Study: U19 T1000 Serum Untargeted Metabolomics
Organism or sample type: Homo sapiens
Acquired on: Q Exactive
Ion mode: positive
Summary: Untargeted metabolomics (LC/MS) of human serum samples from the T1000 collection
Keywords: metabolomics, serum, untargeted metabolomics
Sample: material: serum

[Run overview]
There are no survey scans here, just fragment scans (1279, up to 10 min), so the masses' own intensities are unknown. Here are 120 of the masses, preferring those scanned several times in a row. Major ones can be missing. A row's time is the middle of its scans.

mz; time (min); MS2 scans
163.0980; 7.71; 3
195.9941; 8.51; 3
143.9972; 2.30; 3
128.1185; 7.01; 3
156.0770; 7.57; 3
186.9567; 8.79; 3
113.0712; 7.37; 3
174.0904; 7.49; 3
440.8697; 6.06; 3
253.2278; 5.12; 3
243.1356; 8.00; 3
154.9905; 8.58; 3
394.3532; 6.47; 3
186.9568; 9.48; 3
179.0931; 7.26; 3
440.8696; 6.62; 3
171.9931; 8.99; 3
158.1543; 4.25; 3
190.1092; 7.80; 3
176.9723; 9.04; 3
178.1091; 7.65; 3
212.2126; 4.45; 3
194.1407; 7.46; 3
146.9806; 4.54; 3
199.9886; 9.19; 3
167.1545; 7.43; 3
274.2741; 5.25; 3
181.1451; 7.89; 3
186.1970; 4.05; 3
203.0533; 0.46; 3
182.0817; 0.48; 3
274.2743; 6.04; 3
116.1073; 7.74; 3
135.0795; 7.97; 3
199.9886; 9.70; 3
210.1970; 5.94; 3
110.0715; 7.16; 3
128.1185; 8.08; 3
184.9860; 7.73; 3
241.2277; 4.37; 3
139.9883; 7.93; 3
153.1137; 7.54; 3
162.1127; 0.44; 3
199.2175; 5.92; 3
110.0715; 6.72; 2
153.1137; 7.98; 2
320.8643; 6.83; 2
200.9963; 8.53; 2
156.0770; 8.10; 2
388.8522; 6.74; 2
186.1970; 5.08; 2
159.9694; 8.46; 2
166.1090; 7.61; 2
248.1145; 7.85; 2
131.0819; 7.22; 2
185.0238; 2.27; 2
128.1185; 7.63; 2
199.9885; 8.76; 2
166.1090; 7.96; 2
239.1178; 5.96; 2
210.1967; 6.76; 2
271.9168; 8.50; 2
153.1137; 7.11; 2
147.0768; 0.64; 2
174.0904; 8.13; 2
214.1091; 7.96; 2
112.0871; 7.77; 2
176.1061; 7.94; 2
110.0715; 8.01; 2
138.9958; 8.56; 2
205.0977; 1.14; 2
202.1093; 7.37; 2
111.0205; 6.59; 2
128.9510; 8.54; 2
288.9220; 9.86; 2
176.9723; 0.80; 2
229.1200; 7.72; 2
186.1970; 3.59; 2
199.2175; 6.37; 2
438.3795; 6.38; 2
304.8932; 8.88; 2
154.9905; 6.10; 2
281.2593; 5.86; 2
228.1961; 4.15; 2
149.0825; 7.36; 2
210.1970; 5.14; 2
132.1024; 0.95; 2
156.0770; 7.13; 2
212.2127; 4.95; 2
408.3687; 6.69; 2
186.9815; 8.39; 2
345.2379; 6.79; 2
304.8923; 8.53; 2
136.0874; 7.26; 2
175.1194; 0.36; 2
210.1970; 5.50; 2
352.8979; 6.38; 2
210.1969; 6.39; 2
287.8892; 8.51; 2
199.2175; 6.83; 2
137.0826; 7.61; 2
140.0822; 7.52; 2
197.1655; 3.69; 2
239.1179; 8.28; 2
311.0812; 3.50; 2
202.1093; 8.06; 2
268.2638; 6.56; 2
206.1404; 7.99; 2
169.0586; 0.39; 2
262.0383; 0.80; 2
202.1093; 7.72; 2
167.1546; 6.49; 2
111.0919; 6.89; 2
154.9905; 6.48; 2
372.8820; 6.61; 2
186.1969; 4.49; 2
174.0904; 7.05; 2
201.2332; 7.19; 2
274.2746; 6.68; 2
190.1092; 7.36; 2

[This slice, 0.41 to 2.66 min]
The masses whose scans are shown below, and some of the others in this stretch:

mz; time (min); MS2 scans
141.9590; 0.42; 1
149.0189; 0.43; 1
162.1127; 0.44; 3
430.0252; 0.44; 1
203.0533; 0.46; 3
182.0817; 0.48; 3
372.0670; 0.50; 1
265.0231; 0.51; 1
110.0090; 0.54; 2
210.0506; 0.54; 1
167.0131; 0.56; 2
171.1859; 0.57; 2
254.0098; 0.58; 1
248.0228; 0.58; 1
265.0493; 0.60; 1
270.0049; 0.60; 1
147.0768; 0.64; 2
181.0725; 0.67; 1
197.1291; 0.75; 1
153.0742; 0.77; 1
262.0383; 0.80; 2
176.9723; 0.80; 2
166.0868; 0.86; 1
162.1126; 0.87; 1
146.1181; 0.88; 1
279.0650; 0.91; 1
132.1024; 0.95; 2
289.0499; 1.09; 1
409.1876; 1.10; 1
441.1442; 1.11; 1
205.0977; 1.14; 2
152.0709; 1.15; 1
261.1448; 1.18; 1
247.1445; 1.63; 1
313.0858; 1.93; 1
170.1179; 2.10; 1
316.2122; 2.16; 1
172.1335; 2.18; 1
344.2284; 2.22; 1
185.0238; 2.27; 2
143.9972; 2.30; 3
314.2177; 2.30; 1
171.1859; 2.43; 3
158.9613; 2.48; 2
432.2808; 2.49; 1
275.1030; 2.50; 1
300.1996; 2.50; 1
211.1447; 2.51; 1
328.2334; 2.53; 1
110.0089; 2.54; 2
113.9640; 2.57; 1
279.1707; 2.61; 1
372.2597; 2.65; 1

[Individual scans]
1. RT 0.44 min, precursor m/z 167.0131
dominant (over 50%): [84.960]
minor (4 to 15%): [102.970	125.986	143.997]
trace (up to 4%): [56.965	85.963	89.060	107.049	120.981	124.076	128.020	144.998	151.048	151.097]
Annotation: Likely inorganic or metal-containing ion. Confidence 0.80.

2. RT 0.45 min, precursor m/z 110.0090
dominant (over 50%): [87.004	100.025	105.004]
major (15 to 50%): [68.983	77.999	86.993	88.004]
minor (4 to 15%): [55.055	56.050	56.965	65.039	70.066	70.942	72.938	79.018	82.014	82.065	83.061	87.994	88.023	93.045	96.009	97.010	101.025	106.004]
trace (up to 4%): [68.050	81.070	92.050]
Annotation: Reads as magnesium adduct ion (MgC3H4NO2+). Confidence 0.94.

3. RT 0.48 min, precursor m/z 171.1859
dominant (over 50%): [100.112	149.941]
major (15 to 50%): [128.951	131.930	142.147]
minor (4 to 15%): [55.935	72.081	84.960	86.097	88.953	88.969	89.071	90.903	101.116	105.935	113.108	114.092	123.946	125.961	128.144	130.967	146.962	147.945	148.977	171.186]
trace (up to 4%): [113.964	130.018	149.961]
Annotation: Likely formula C10H22N2 ([M+H]+, ion C10H23N2+). Much of the strong signal is not assigned to this ion.

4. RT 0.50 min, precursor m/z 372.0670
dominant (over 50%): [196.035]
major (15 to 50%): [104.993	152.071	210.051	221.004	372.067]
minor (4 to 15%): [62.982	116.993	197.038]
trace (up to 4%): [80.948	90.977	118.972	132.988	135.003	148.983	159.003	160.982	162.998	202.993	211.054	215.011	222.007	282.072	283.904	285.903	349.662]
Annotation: Tentative formulas, best first: C15H19NO6PS+ 0.76. The first would be C15H18NO6PS as [M+H]+. Assuming C15H19NO6PS+: peaks explained: 221.004 C7H10O4PS+, 152.071 C8H10NO2+. Losses from the precursor: C6H8O6 to 196.035.

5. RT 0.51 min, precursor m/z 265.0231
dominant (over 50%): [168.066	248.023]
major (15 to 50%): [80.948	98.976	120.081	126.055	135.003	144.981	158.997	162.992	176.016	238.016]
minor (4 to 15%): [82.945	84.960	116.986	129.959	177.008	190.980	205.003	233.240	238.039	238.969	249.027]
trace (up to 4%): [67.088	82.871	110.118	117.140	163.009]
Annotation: Reads as calcium adduct ion (CaC7H13O8+). A better scan would help confirm this. Confidence 0.90.

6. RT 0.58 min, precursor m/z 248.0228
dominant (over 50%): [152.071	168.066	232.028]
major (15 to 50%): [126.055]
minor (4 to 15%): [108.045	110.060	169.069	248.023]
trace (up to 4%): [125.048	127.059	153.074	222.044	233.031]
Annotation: Ion formula probably C8H10NO6S+. Confidence 0.62.
Assigned peaks: 108.045 C6H6NO+; 110.060 C6H8NO+; 126.055 C6H8NO2+; 152.071 C8H10NO2+ (loss of O4S); 168.066 C8H10NO3+ (loss of SO3); 248.023 precursor

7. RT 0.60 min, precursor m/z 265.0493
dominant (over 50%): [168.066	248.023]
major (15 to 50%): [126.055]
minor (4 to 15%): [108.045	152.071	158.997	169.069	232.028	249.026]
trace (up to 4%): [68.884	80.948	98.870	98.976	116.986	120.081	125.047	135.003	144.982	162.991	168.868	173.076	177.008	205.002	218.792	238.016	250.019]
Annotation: Likely formula C8H9NO6S ([M+NH4]+, ion C8H13N2O6S+). Confidence 0.98.
Assigned peaks: 108.045 C6H6NO+; 126.055 C6H8NO2+; 158.997 C2H7O6S+; 168.066 C8H10NO3+ (loss of H3NO3S); 248.023 C8H10NO6S+ (loss of NH3)

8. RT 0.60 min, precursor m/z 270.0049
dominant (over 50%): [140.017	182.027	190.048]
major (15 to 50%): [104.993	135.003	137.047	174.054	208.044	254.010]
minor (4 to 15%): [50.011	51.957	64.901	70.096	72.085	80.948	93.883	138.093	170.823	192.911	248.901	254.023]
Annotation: Appears at about the same time as scan 7, and the two masses fit one molecule, C8H9NO6S, as [M+NH4]+ there and [M+Na]+ here. That would make the ion C8H9NNaO6S+.
Assigned peaks: 137.047 C7H7NO2+•; 140.017 C6H6NOS+; 174.054 C8H9NNaO2+ (loss of O4S); 190.048 C8H9NNaO3+ (loss of SO3)

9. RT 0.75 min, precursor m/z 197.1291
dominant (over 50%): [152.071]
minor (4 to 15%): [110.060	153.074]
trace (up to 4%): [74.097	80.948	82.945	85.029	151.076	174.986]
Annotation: Composition C10H17N2O2+; not identified further. Confidence 0.92.
Possible structures for C10H13NO2 [M+NH4]+ (probability): 0.50 phenacetin, CCOc1ccc(NC(C)=O)cc1; 0.04 3,4-Methylenedioxyamphetamine (MDA), CC(N)Cc1ccc2c(c1)OCO2; 0.46 none of these
Assigned peaks: 110.060 C6H8NO+ (loss of C4H9NO); 152.071 C8H10NO2+ (loss of C2H7N)

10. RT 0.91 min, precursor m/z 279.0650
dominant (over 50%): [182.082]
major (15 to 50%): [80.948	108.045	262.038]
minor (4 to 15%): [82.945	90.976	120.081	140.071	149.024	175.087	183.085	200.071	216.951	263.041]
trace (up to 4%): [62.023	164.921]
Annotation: Likely formula C9H11NO6S ([M+NH4]+, ion C9H15N2O6S+). Confidence 0.95.
Possible structures for C9H11NO6S [M+NH4]+ (probability): 0.21 (4-acetamido-2-methoxyphenyl) hydrogen sulfate, COc1cc(NC(C)=O)ccc1OS(=O)(=O)O; 0.09 COc1ccc(NC(C)=O)cc1OS(=O)(=O)O (in silico); 0.04 2-methoxyacetaminophen sulfate, COc1cc(OS(=O)(=O)O)ccc1NC(C)=O; 0.66 none of these
Assigned peaks: 108.045 C6H6NO+; 120.081 C8H10N+; 140.071 C7H10NO2+; 149.024 C8H5O3+; 182.082 C9H12NO3+ (loss of H3NO3S); 262.038 C9H12NO6S+ (loss of NH3)

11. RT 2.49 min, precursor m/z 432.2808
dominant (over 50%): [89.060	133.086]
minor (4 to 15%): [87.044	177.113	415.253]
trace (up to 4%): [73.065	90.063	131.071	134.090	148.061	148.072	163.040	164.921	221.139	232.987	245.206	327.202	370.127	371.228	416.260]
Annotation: [M+NH4]+ of C18H38O10, probably Nonaethylene glycol, OCCOCCOCCOCCOCCOCCOCCOCCOCCO. Confidence 0.88. Likely class: Organooxygen compounds.
Possible structures for C18H38O10 [M+NH4]+ (probability): 0.88 Nonaethylene glycol, OCCOCCOCCOCCOCCOCCOCCOCCOCCO; 0.12 none of these
Assigned peaks: 87.044 C4H7O2+; 89.060 C4H9O2+ from *CCOCCO; 133.086 C6H13O3+ from *CCOCCOCCO; 177.113 C8H17O4+ from *CCOCCOCCOCCO

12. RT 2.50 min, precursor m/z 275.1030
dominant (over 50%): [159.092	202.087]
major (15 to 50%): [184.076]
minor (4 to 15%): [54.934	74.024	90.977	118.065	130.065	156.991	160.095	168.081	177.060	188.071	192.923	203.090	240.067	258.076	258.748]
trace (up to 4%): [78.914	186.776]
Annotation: Tentative formulas, best first: C14H15N2O4+ 0.94. The first would be C14H14N2O4 as [M+H]+. Assuming C14H15N2O4+: fragments: 258.076 C14H12NO4+, 240.067 C14H10NO3+, 202.087 C12H12NO2+, 188.071 C11H10NO2+, 184.076 C12H10NO+, 168.081 C12H10N+, 159.092 C10H11N2+, 130.065 C9H8N+, 118.065 C8H8N+, 74.024 C2H4NO2+.

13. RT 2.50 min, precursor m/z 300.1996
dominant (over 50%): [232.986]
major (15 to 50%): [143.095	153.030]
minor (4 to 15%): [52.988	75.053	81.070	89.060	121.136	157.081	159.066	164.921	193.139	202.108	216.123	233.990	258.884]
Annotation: Fragments with one fitting formula: 89.060 C4H9O2+, 81.070 C6H9+.

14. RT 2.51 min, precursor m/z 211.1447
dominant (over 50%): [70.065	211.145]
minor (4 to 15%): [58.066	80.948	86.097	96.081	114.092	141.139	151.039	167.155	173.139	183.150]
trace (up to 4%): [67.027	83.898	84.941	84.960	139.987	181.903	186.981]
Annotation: Tentatively Cyclo(proline-leucine), CC(C)CC1NC(=O)C2CCCN2C1=O or a related isomer (C11H18N2O2, [M+H]+). Confidence 0.60. Likely class: Carboxylic acids and derivatives.
Possible structures for C11H18N2O2 [M+H]+ (probability): 0.47 Cyclo(proline-leucine), CC(C)CC1NC(=O)C2CCCN2C1=O; 0.53 none of these
Assigned peaks: 58.066 C3H8N+; 70.065 C4H8N+; 86.097 C5H12N+; 96.081 C6H10N+; 114.092 C6H12NO+ (loss of C5H7NO); 141.139 C8H17N2+ (loss of C3H2O2); 167.155 C10H19N2+ (loss of CO2); 183.150 C10H19N2O+ (loss of CO); 211.145 precursor

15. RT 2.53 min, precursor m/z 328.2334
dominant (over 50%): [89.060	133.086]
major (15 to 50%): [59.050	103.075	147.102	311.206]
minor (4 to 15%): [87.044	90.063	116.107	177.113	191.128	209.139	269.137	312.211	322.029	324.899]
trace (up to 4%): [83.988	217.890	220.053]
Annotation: Tentatively COCCOCCOCCOCCOCCOCCOC (C14H30O7, [M+NH4]+). Confidence 0.60.
Possible structures for C14H30O7 [M+NH4]+ (probability): 0.60 COCCOCCOCCOCCOCCOCCOC; 0.40 none of these
Assigned peaks: 59.050 C3H7O+; 87.044 C4H7O2+; 89.060 C4H9O2+; 103.075 C5H11O2+; 133.086 C6H13O3+; 147.102 C7H15O3+; 177.113 C8H17O4+; 209.139 C9H21O5+; 311.206 C14H31O7+ (loss of NH3)

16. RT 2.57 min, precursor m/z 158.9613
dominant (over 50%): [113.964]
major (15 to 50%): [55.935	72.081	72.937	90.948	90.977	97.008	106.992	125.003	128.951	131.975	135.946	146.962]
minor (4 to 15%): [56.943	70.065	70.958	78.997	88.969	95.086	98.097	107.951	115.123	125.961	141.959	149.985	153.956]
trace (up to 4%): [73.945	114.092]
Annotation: Likely salt cluster ion. Confidence 0.80.

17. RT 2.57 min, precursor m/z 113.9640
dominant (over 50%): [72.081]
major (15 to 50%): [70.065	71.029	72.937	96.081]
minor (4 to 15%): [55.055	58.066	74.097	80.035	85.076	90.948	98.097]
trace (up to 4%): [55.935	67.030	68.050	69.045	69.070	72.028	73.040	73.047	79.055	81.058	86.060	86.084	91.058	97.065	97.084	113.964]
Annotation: Unassigned.

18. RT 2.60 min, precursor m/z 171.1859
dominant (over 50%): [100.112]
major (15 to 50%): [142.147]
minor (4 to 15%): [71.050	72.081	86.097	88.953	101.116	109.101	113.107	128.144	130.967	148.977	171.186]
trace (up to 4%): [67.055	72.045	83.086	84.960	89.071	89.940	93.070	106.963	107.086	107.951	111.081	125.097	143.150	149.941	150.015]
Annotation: Likely formula C10H22N2 ([M+H]+, ion C10H23N2+). Confidence 0.88.
Possible structures for C10H22N2 [M+H]+ (probability): 0.17 N,N,N',N'-tetraethylethene-1,2-diamine, CCN(C=CN(CC)CC)CC; 0.83 none of these
Assigned peaks: 72.081 C4H10N+ (loss of C6H13N); 86.097 C5H12N+ (loss of C5H11N); 100.112 C6H14N+ (loss of C4H9N); 113.107 C6H13N2+ (loss of C4H10); 128.144 C8H18N+ (loss of C2H5N); 171.186 precursor

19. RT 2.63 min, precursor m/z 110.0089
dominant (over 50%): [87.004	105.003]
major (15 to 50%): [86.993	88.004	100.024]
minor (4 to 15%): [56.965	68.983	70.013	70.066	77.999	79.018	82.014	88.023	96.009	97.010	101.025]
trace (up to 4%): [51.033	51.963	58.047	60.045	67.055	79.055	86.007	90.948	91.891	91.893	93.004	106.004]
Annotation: Reads as magnesium adduct ion (MgC3H4NO2+). Confidence 0.94.

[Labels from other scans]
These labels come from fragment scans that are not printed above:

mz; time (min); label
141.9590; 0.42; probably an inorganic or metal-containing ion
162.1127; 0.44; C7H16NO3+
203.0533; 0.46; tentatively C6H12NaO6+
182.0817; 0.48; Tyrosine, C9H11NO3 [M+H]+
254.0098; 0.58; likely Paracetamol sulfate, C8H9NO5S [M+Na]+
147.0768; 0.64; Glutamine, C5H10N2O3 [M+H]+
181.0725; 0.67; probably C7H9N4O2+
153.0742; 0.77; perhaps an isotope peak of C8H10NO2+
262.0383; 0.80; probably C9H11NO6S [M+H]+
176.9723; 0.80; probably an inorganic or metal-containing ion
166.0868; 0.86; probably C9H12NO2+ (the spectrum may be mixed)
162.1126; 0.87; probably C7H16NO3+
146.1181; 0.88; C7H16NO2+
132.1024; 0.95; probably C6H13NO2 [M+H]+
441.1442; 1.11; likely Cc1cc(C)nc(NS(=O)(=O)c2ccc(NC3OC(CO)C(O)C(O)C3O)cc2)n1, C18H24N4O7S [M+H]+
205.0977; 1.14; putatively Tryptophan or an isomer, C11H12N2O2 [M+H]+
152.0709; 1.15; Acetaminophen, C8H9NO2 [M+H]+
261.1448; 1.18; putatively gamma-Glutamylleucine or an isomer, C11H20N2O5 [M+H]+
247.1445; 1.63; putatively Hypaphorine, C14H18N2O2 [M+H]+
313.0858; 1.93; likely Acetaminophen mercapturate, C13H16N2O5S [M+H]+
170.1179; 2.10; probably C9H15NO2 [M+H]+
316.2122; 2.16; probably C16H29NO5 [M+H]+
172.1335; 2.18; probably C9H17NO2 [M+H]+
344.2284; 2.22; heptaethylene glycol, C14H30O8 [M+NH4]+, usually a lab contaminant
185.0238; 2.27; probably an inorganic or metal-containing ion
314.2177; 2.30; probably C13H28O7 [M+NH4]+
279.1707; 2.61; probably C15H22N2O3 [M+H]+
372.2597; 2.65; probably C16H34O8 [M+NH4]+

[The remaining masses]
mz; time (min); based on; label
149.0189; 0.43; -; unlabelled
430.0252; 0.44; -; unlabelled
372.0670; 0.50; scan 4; unlabelled
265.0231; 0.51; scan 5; probably a calcium adduct ion
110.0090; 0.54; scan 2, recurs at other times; probably a magnesium adduct ion (perhaps background, or a peak's tail)
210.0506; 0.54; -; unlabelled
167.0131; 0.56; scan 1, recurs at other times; probably an inorganic or metal-containing ion (perhaps background, or a peak's tail)
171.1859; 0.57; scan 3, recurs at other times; probably C10H22N2 [M+H]+ (the spectrum may be mixed) (perhaps background, or a peak's tail)
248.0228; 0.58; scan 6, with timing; probably [M+H]+ of the molecule that gives 265.0493 (C8H9NO6S)
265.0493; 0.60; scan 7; probably C8H9NO6S [M+NH4]+
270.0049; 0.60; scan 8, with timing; probably [M+Na]+ of the molecule that gives 265.0493 (C8H9NO6S)
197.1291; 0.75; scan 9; C10H17N2O2+
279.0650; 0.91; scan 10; probably C9H11NO6S [M+NH4]+
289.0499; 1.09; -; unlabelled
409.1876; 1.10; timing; probably [2M+H]+ of the molecule that gives 205.0977 (putatively Tryptophan or an isomer)
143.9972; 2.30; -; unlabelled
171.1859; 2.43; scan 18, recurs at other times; probably C10H22N2 [M+H]+ (perhaps background, or a peak's tail)
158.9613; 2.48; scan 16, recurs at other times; probably a salt cluster ion (perhaps background, or a peak's tail)
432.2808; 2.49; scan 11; likely Nonaethylene glycol, C18H38O10 [M+NH4]+, usually a lab contaminant
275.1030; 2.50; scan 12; unlabelled
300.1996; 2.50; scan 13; unlabelled
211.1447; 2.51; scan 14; tentatively Cyclo(proline-leucine) or an isomer, C11H18N2O2 [M+H]+
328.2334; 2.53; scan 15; tentatively COCCOCCOCCOCCOCCOCCOC, C14H30O7 [M+NH4]+, usually a lab contaminant
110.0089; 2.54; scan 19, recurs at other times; probably a magnesium adduct ion (perhaps background, or a peak's tail)
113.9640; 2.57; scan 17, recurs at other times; unlabelled (perhaps background, or a peak's tail)

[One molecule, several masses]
- At 0.60 min, 3 masses probably come from one molecule, C8H9NO6S: 265.0493 [M+NH4]+, 248.0228 [M+H]+ and 270.0049 [M+Na]+.
- At 1.14 min, 2 masses probably come from one molecule, putatively Tryptophan or an isomer (C11H12N2O2): 205.0977 [M+H]+ and 409.1876 [2M+H]+.